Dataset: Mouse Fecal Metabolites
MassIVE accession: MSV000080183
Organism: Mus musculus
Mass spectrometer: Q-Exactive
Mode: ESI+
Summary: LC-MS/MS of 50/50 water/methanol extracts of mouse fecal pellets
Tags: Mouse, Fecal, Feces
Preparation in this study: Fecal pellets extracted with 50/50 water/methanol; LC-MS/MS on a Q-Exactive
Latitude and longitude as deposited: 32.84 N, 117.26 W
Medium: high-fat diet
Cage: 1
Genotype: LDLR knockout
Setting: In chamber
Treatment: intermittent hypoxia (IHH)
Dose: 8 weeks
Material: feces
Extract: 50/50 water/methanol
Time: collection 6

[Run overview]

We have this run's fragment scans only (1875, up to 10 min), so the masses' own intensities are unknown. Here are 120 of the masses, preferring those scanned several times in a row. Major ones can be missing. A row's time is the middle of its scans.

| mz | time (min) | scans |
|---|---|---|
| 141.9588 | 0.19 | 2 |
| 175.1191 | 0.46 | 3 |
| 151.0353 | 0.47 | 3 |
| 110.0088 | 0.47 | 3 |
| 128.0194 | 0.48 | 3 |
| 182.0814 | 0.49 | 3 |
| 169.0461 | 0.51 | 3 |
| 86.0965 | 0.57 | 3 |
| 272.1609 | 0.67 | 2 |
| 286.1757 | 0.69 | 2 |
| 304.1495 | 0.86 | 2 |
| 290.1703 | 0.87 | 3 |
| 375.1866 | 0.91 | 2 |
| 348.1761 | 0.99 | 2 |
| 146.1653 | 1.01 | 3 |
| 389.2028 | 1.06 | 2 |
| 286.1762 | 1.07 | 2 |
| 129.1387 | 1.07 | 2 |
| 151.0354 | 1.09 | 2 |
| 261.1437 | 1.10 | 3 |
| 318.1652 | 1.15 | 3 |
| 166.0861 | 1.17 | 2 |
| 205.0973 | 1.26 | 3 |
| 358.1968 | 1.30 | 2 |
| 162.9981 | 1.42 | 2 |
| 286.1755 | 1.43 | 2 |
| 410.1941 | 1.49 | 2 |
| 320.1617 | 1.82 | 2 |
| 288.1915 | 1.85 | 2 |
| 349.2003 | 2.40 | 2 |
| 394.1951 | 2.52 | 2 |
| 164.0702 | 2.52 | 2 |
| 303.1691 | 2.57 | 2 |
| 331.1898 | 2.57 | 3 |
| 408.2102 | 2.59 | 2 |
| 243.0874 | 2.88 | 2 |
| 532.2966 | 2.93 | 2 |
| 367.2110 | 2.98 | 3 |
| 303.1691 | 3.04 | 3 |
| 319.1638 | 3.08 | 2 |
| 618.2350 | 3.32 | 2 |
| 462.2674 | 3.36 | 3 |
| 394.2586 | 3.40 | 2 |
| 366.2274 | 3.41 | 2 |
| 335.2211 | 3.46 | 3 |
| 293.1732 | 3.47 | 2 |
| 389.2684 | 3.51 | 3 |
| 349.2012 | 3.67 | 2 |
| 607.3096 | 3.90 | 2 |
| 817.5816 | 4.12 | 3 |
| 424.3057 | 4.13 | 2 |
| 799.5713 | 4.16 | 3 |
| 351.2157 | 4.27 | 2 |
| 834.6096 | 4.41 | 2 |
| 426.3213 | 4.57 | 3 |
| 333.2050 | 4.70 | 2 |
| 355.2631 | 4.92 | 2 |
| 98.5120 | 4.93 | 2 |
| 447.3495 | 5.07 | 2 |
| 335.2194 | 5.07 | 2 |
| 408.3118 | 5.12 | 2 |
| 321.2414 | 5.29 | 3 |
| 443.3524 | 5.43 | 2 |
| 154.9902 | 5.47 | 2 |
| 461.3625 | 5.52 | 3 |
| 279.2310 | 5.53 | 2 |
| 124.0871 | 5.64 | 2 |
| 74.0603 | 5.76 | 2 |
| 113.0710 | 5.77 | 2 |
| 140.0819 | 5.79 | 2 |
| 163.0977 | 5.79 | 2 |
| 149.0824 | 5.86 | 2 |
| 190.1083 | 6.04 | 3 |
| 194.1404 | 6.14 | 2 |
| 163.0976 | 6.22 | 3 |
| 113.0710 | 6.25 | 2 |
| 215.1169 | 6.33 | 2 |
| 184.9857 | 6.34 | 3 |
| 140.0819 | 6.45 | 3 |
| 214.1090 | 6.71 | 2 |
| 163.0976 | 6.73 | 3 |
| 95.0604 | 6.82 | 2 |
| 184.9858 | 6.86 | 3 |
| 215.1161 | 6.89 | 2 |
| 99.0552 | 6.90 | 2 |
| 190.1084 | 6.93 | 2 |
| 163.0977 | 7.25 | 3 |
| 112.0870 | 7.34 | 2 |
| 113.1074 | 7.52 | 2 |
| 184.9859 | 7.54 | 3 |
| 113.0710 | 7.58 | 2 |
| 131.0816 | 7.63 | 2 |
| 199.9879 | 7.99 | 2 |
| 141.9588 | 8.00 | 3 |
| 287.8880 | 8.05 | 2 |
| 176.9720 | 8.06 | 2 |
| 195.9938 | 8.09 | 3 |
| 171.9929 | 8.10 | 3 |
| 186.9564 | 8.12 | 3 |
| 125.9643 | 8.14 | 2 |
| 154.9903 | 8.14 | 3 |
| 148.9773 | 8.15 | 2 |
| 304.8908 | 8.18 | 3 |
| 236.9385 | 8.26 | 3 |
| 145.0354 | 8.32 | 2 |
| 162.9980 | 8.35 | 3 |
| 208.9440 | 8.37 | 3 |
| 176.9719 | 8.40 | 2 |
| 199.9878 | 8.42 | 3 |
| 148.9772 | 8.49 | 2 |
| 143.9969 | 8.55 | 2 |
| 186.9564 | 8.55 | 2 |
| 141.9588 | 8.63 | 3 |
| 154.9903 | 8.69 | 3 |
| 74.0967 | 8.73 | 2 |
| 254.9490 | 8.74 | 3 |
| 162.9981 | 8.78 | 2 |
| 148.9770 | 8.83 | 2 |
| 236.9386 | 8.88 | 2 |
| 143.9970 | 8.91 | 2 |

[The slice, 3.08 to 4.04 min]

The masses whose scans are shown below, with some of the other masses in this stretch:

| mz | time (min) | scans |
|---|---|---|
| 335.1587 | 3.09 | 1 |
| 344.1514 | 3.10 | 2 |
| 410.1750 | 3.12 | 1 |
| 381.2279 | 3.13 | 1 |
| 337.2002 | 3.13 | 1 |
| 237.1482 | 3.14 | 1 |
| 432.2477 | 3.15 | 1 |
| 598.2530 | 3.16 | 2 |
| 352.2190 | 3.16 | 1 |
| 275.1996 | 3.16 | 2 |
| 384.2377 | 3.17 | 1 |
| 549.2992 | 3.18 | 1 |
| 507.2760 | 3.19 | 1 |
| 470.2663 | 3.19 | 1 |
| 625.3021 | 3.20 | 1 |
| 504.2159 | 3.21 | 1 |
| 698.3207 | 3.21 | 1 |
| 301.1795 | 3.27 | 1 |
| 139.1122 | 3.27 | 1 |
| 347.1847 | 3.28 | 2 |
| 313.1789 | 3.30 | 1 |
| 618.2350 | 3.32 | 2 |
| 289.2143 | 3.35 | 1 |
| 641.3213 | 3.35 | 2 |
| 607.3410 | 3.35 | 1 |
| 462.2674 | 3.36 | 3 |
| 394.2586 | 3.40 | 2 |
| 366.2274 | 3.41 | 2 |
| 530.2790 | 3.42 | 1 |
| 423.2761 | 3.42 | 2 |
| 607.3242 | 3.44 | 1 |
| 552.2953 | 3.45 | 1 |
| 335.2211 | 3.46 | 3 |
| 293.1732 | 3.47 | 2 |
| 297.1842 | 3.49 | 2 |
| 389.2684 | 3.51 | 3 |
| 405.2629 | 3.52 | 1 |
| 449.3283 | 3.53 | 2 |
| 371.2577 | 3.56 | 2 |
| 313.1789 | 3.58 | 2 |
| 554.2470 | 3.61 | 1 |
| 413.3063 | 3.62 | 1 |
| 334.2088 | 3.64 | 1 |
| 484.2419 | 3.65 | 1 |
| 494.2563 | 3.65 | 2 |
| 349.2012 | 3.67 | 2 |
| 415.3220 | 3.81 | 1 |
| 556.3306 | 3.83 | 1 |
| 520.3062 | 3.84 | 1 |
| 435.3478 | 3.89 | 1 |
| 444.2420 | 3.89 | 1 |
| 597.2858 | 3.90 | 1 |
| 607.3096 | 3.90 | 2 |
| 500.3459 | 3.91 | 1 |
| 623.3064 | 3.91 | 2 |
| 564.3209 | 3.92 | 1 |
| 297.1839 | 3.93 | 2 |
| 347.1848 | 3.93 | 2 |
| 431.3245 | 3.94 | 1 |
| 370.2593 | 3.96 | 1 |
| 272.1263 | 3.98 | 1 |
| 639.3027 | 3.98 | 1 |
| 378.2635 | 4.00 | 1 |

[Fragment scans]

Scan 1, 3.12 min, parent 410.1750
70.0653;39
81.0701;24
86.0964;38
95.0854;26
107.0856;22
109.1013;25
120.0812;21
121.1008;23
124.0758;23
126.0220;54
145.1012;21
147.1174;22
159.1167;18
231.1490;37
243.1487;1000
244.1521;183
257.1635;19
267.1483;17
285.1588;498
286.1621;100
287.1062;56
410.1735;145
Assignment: Tentative composition C19H28N3O5S+.
Peaks: 126.0220 C2H8NO3S+; 243.1487 C15H19N2O+; 285.1588 C17H21N2O2+; 287.1062 C12H19N2O4S+; 410.1735 precursor

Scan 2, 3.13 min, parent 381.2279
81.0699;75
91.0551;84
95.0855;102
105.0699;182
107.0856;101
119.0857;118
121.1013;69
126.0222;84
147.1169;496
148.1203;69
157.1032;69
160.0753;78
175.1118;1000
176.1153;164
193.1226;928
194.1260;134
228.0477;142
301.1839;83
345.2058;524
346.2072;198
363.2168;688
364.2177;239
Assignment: Ion C21H33O6+, likely [M+H]+ of C21H32O6; structure open.
Peaks: 81.0699 C6H9+; 91.0551 C7H7+; 95.0855 C7H11+; 105.0699 C8H9+; 107.0856 C8H11+; 119.0857 C9H11+; 121.1013 C9H13+; 147.1169 C11H15+; 175.1118 C12H15O+; 193.1226 C12H17O2+; 345.2058 C21H29O4+ (2 H2O lost); 363.2168 C21H31O5+ (H2O lost)

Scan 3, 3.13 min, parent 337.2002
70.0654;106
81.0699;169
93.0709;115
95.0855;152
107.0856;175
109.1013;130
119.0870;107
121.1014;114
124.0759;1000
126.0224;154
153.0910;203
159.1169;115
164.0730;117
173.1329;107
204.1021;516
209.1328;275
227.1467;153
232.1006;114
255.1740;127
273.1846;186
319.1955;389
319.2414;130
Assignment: Precursor loses CH2O2 + H2O to 273.1846. By mass alone: 173.1329 C13H17+, 159.1169 C12H15+, 121.1014 C9H13+, 109.1013 C8H13+, 107.0856 C8H11+, 95.0855 C7H11+, 93.0709 C7H9+, 81.0699 C6H9+, 70.0654 C4H8N+. No confident formula. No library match.

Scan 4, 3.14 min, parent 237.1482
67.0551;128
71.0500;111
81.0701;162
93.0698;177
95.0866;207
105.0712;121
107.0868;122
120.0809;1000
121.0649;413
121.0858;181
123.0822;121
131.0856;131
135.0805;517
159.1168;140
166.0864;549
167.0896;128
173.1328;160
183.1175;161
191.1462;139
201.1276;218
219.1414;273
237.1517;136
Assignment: Precursor loses 2 H2O to 201.1276, 3 H2O to 183.1175, CH2O2 + H2O to 173.1328. By mass alone: 173.1328 C13H17+, 159.1168 C12H15+, 131.0856 C10H11+, 95.0866 C7H11+, 93.0698 C7H9+, 81.0701 C6H9+, 71.0500 C4H7O+, 67.0551 C5H7+. No confident formula. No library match.

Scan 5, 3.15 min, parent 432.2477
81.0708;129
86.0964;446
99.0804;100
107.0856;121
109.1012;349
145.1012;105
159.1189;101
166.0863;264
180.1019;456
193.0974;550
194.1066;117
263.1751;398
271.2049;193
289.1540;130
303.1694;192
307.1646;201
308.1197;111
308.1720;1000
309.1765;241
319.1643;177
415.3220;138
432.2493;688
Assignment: Tentative composition C23H34N3O5+. Another ion of the same compound would help confirm this.
Peaks: 81.0708 C6H9+; 86.0964 C5H12N+; 99.0804 C6H11O+; 107.0856 C8H11+; 109.1012 C8H13+; 145.1012 C11H13+; 166.0863 C9H12NO2+; 180.1019 C10H14NO2+; 193.0974 C10H13N2O2+; 263.1751 C15H23N2O2+; 271.2049 C19H27O+; 289.1540 C16H21N2O3+; 303.1694 C17H23N2O3+; 307.1646 C16H23N2O4+; 308.1720 C16H24N2O4+•; 319.1643 C17H23N2O4+; 432.2493 precursor

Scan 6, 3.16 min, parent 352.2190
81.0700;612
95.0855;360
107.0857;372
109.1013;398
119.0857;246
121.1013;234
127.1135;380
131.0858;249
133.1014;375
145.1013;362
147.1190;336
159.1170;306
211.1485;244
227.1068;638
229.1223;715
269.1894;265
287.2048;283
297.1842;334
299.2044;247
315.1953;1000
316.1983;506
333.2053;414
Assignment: Reads as calcium adduct ion (CaC15H38NO3S+).

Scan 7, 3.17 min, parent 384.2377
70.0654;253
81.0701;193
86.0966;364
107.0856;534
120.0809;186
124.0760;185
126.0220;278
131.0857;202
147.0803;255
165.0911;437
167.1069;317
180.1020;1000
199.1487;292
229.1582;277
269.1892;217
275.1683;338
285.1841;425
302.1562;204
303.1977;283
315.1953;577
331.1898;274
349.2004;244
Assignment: Tentative composition C20H34NO6+. A better scan would help confirm this.
Peaks: 81.0701 C6H9+; 107.0856 C8H11+; 131.0857 C10H11+; 147.0803 C10H11O+; 165.0911 C10H13O2+; 167.1069 C10H15O2+; 180.1020 C10H14NO2+; 199.1487 C15H19+; 269.1892 C19H25O+; 285.1841 C19H25O2+; 303.1977 C19H27O3+; 331.1898 C20H27O4+ (2 H2O + NH3 lost); 349.2004 C20H29O5+ (H2O + NH3 lost)

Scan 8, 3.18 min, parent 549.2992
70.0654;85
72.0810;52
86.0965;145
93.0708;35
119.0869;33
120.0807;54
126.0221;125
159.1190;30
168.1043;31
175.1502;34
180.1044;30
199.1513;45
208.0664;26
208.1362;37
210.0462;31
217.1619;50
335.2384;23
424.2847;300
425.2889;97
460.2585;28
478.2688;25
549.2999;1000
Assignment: By mass alone: 120.0807 C8H10N+, 93.0708 C7H9+, 86.0965 C5H12N+, 72.0810 C4H10N+, 70.0654 C4H8N+. No confident formula. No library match.

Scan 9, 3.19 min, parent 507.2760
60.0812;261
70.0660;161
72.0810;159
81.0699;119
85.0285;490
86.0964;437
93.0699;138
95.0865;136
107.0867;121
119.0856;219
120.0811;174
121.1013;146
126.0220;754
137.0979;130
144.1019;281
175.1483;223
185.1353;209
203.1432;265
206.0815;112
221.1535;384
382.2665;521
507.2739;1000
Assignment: Tentative composition C23H43N2O8S+.
Peaks: 60.0812 C3H10N+; 70.0660 C4H8N+; 72.0810 C4H10N+; 81.0699 C6H9+; 85.0285 C4H5O2+; 86.0964 C5H12N+; 93.0699 C7H9+; 95.0865 C7H11+; 107.0867 C8H11+; 119.0856 C9H11+; 120.0811 C8H10N+; 121.1013 C9H13+; 126.0220 C2H8NO3S+; 144.1019 C7H14NO2+; 175.1483 C13H19+; 185.1353 C11H21S+; 203.1432 C14H19O+; 206.0815 C11H12NO3+; 221.1535 C14H21O2+; 507.2739 precursor

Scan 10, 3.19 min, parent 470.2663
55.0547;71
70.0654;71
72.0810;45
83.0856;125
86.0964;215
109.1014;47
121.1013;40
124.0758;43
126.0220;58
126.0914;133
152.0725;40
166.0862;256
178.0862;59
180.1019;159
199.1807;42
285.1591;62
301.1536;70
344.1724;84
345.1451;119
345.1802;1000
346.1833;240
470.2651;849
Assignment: By mass alone: 86.0964 C5H12N+, 83.0856 C6H11+, 70.0654 C4H8N+, 55.0547 C4H7+. No confident formula. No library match.

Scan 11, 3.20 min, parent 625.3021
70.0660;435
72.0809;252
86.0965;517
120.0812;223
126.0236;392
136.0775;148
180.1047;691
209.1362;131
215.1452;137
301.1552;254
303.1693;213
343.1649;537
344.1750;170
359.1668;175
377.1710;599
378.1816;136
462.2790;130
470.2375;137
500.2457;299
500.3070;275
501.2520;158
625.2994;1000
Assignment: By mass alone: 120.0812 C8H10N+, 86.0965 C5H12N+, 72.0809 C4H10N+, 70.0660 C4H8N+. No confident formula. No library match.

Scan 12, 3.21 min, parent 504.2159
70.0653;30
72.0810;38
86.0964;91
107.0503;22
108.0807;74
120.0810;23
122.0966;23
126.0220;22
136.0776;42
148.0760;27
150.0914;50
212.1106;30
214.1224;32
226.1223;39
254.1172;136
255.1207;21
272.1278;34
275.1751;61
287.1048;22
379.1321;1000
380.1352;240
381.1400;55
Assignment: By mass alone: 108.0807 C7H10N+, 86.0964 C5H12N+. No confident formula. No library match.

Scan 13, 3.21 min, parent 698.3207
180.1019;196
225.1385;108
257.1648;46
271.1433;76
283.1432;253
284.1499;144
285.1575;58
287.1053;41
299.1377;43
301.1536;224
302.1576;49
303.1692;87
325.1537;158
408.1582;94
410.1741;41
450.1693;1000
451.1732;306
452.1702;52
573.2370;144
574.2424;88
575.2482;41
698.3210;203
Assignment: Ion C35H48N5O8S+, likely [M+H]+ of C35H47N5O8S; structure open. Likely class: Tetrapyrroles and derivatives.
Peaks: 180.1019 C10H14NO2+; 257.1648 C16H21N2O+; 452.1702 C25H26NO7+; 573.2370 C28H37N4O7S+; 574.2424 C33H36NO8+; 698.3210 precursor

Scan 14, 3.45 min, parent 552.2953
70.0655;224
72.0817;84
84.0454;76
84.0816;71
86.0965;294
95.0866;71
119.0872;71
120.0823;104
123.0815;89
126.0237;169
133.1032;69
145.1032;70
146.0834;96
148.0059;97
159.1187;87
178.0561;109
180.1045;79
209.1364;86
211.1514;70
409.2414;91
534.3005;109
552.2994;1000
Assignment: By mass alone: 123.0815 C8H11O+, 95.0866 C7H11+, 86.0965 C5H12N+, 84.0816 C5H10N+, 84.0454 C4H6NO+, 72.0817 C4H10N+, 70.0655 C4H8N+. No confident formula. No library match.

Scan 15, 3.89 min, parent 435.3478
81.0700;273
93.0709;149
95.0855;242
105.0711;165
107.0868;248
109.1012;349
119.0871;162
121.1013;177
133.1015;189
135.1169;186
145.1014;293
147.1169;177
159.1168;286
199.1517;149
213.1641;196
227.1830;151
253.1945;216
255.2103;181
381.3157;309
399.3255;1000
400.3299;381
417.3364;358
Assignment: Likely Latimerol, CC(CCCC(CO)CO)C1CCC2C3C(O)CC4CC(O)CCC4(C)C3CC(O)C12C or a close isomer (C27H48O5, [M+H-H2O]+). Likely class: Steroids and steroid derivatives.
Peaks: 81.0700 C6H9+; 93.0709 C7H9+; 95.0855 C7H11+; 105.0711 C8H9+; 109.1012 C8H13+; 121.1013 C9H13+; 133.1015 C10H13+; 135.1169 C10H15+; 145.1014 C11H13+; 147.1169 C11H15+; 159.1168 C12H15+; 213.1641 C16H21+; 381.3157 C27H41O+ (3 H2O lost); 399.3255 C27H43O2+ (2 H2O lost); 417.3364 C27H45O3+ (H2O lost)

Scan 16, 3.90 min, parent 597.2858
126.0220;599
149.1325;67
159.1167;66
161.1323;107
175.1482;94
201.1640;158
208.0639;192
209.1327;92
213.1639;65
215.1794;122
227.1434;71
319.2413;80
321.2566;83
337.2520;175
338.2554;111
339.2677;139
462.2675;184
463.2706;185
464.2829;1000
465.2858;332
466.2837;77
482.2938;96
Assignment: Likely Taurochenodeoxycholic acid 3-sulfate, CC(CCC(=O)NCCS(=O)(=O)O)C1CCC2C3C(O)CC4CC(OS(=O)(=O)O)CCC4(C)C3CCC12C or a close isomer (C26H45NO9S2, [M+NH4]+). Likely class: Steroids and steroid derivatives.
Peaks: 126.0220 C2H8NO3S+; 149.1325 C11H17+; 159.1167 C12H15+; 161.1323 C12H17+; 175.1482 C13H19+; 201.1640 C15H21+; 208.0639 C7H14NO4S+; 213.1639 C16H21+; 215.1794 C16H23+; 227.1434 C16H19O+; 338.2554 C16H36NO6+; 339.2677 C24H35O+; 463.2706 C23H43O7S+; 464.2829 C22H42NO9+; 466.2837 C22H44NO7S+; 482.2938 C23H48NO5S2+
Possible structures for C26H45NO9S2 [M+NH4]+ (probability): Taurochenodeoxycholic acid 3-sulfate, CC(CCC(=O)NCCS(=O)(=O)O)C1CCC2C3C(O)CC4CC(OS(=O)(=O)O)CCC4(C)C3CCC12C, p=37%; Taurochenodeoxycholic acid 7-sulfate, CC(CCC(=O)NCCS(=O)(=O)O)C1CCC2C3C(OS(=O)(=O)O)CC4CC(O)CCC4(C)C3CCC12C, p=12%; taurodeoxycholic acid 3-sulfate, CC(CCC(=O)NCCS(=O)(=O)O)C1CCC2C3CCC4CC(OS(=O)(=O)O)CCC4(C)C3CC(O)C12C, p=9%; not listed, p=42%

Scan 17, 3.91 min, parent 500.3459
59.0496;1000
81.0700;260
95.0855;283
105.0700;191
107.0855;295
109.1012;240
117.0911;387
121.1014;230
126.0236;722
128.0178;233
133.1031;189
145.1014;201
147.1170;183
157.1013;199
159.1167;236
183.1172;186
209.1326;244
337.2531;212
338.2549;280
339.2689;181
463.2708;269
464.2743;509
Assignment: By mass alone: 159.1167 C12H15+, 157.1013 C12H13+, 147.1170 C11H15+, 145.1014 C11H13+, 121.1014 C9H13+, 109.1012 C8H13+, 107.0855 C8H11+, 105.0700 C8H9+, 95.0855 C7H11+, 81.0700 C6H9+, 59.0496 C3H7O+. No confident formula. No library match.

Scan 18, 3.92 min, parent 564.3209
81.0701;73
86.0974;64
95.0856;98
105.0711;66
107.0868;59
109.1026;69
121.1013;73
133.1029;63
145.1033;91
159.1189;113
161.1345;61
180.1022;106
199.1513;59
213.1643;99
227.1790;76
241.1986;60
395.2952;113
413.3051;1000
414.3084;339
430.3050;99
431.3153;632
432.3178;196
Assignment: Ion C27H50NO9S+, likely [M+NH4]+ of C27H46O9S; structure open.

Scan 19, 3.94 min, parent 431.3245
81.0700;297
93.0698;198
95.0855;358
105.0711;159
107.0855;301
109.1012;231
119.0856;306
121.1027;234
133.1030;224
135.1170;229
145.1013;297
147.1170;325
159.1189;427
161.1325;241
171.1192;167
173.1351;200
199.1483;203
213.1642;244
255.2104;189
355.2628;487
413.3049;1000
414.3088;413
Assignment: Tentative composition C26H43N2O3+. Another ion of the same compound would help confirm this.
Peaks: 81.0700 C6H9+; 93.0698 C7H9+; 95.0855 C7H11+; 107.0855 C8H11+; 109.1012 C8H13+; 119.0856 C9H11+; 135.1170 C10H15+; 145.1013 C11H13+; 147.1170 C11H15+; 161.1325 C12H17+; 199.1483 C15H19+; 213.1642 C16H21+; 255.2104 C19H27+; 355.2628 C24H35O2+ (C2H8N2O lost)

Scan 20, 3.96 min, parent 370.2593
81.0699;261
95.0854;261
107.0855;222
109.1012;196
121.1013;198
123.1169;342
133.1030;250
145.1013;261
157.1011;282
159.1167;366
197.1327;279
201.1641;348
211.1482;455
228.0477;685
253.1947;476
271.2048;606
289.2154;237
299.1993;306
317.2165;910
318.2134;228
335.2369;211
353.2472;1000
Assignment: Ion C20H36NO5+, likely [M+NH4]+ of C20H32O5; structure open.
Peaks: 81.0699 C6H9+; 95.0854 C7H11+; 107.0855 C8H11+; 109.1012 C8H13+; 121.1013 C9H13+; 123.1169 C9H15+; 145.1013 C11H13+; 157.1011 C12H13+; 159.1167 C12H15+; 197.1327 C15H17+; 201.1641 C15H21+; 253.1947 C19H25+; 271.2048 C19H27O+; 289.2154 C19H29O2+; 299.1993 C20H27O2+

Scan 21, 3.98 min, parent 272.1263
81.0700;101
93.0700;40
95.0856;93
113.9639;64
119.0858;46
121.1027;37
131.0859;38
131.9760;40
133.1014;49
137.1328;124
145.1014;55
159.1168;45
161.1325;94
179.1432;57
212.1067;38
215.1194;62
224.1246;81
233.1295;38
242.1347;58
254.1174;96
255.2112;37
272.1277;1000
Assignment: Tentative composition C16H18NO3+.
Peaks: 81.0700 C6H9+; 93.0700 C7H9+; 95.0856 C7H11+; 119.0858 C9H11+; 131.0859 C10H11+; 133.1014 C10H13+; 145.1014 C11H13+; 159.1168 C12H15+; 212.1067 C14H14NO+ (C2H4O2 lost); 254.1174 C16H16NO2+ (H2O lost); 272.1277 precursor

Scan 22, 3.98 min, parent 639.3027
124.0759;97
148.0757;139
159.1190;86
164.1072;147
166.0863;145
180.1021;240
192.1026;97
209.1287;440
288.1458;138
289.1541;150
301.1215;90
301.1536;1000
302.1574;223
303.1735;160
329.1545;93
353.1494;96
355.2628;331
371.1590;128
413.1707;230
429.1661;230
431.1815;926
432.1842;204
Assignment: No confident formula. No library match.

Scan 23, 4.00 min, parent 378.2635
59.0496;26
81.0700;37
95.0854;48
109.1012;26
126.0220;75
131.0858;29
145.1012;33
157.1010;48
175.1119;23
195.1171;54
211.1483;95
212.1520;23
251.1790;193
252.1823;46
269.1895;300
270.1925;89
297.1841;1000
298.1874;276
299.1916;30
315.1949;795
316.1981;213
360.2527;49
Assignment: Ion C22H36NO4+, likely [M+NH4]+ of C22H32O4; structure open. Likely class: Prenol lipids.
Peaks: 95.0854 C7H11+; 157.1010 C12H13+; 195.1171 C15H15+; 251.1790 C19H23+; 269.1895 C19H25O+; 297.1841 C20H25O2+; 315.1949 C20H27O3+; 360.2527 C22H34NO3+ (H2O lost)

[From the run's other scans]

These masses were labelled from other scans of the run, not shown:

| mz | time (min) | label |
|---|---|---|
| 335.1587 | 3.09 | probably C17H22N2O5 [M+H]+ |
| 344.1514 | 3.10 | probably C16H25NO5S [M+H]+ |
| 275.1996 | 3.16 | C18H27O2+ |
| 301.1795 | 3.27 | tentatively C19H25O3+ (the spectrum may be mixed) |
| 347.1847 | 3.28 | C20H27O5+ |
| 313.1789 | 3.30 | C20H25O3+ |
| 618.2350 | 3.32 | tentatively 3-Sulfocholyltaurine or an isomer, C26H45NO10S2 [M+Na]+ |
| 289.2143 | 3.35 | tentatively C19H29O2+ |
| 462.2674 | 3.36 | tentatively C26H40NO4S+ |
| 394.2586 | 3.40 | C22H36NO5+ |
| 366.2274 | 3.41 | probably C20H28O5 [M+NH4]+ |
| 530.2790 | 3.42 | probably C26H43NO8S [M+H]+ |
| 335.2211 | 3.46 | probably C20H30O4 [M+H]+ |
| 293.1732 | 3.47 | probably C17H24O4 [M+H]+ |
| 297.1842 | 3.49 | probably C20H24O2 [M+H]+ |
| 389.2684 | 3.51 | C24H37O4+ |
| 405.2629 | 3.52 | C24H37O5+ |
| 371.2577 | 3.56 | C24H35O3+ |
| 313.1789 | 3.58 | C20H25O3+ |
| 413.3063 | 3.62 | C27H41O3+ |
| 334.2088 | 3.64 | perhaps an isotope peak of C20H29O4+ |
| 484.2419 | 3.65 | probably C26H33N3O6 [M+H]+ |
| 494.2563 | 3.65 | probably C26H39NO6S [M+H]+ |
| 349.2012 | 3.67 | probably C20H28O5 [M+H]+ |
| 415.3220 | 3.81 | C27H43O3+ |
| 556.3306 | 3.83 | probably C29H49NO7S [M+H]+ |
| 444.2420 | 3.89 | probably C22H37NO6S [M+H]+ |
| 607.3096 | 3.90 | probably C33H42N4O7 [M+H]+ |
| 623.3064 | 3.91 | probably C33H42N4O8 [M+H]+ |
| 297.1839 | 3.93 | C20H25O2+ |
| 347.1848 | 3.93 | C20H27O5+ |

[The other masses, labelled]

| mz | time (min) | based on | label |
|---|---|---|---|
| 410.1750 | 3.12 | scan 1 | tentatively C19H28N3O5S+ |
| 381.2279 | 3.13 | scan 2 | probably C21H32O6 [M+H]+ |
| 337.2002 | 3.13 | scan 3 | unlabelled |
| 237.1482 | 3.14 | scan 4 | unlabelled |
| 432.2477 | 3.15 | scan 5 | tentatively C23H34N3O5+ |
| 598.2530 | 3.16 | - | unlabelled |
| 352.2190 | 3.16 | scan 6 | probably a calcium adduct ion |
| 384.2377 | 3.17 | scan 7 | tentatively C20H34NO6+ |
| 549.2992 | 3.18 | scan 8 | unlabelled |
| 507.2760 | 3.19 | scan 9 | tentatively C23H43N2O8S+ |
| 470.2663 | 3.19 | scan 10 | unlabelled |
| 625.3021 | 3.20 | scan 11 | unlabelled |
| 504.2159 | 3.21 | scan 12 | unlabelled |
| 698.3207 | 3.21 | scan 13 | probably C35H47N5O8S [M+H]+ |
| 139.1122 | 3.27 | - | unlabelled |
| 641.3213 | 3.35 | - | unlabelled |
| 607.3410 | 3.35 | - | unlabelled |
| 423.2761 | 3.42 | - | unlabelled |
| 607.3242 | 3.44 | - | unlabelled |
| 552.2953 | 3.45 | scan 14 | unlabelled |
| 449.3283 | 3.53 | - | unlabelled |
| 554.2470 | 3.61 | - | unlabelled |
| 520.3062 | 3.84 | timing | probably [M+H-2H2O]+ of the molecule that gives 556.3306 (C29H49NO7S) |
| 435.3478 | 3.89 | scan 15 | likely Latimerol or an isomer, C27H48O5 [M+H-H2O]+ |
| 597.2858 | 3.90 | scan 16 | likely Taurochenodeoxycholic acid 3-sulfate or an isomer, C26H45NO9S2 [M+NH4]+ |
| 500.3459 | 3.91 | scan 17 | unlabelled |
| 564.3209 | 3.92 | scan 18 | probably C27H46O9S [M+NH4]+ |
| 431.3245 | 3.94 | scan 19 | tentatively C26H43N2O3+ |
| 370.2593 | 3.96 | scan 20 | probably C20H32O5 [M+NH4]+ |
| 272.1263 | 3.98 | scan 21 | tentatively C16H18NO3+ |
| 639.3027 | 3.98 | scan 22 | unlabelled |
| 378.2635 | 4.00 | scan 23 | probably C22H32O4 [M+NH4]+ |

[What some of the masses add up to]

- At 3.83 min, 2 masses probably come from one molecule, C29H49NO7S: 556.3306 [M+H]+ and 520.3062 [M+H-2H2O]+.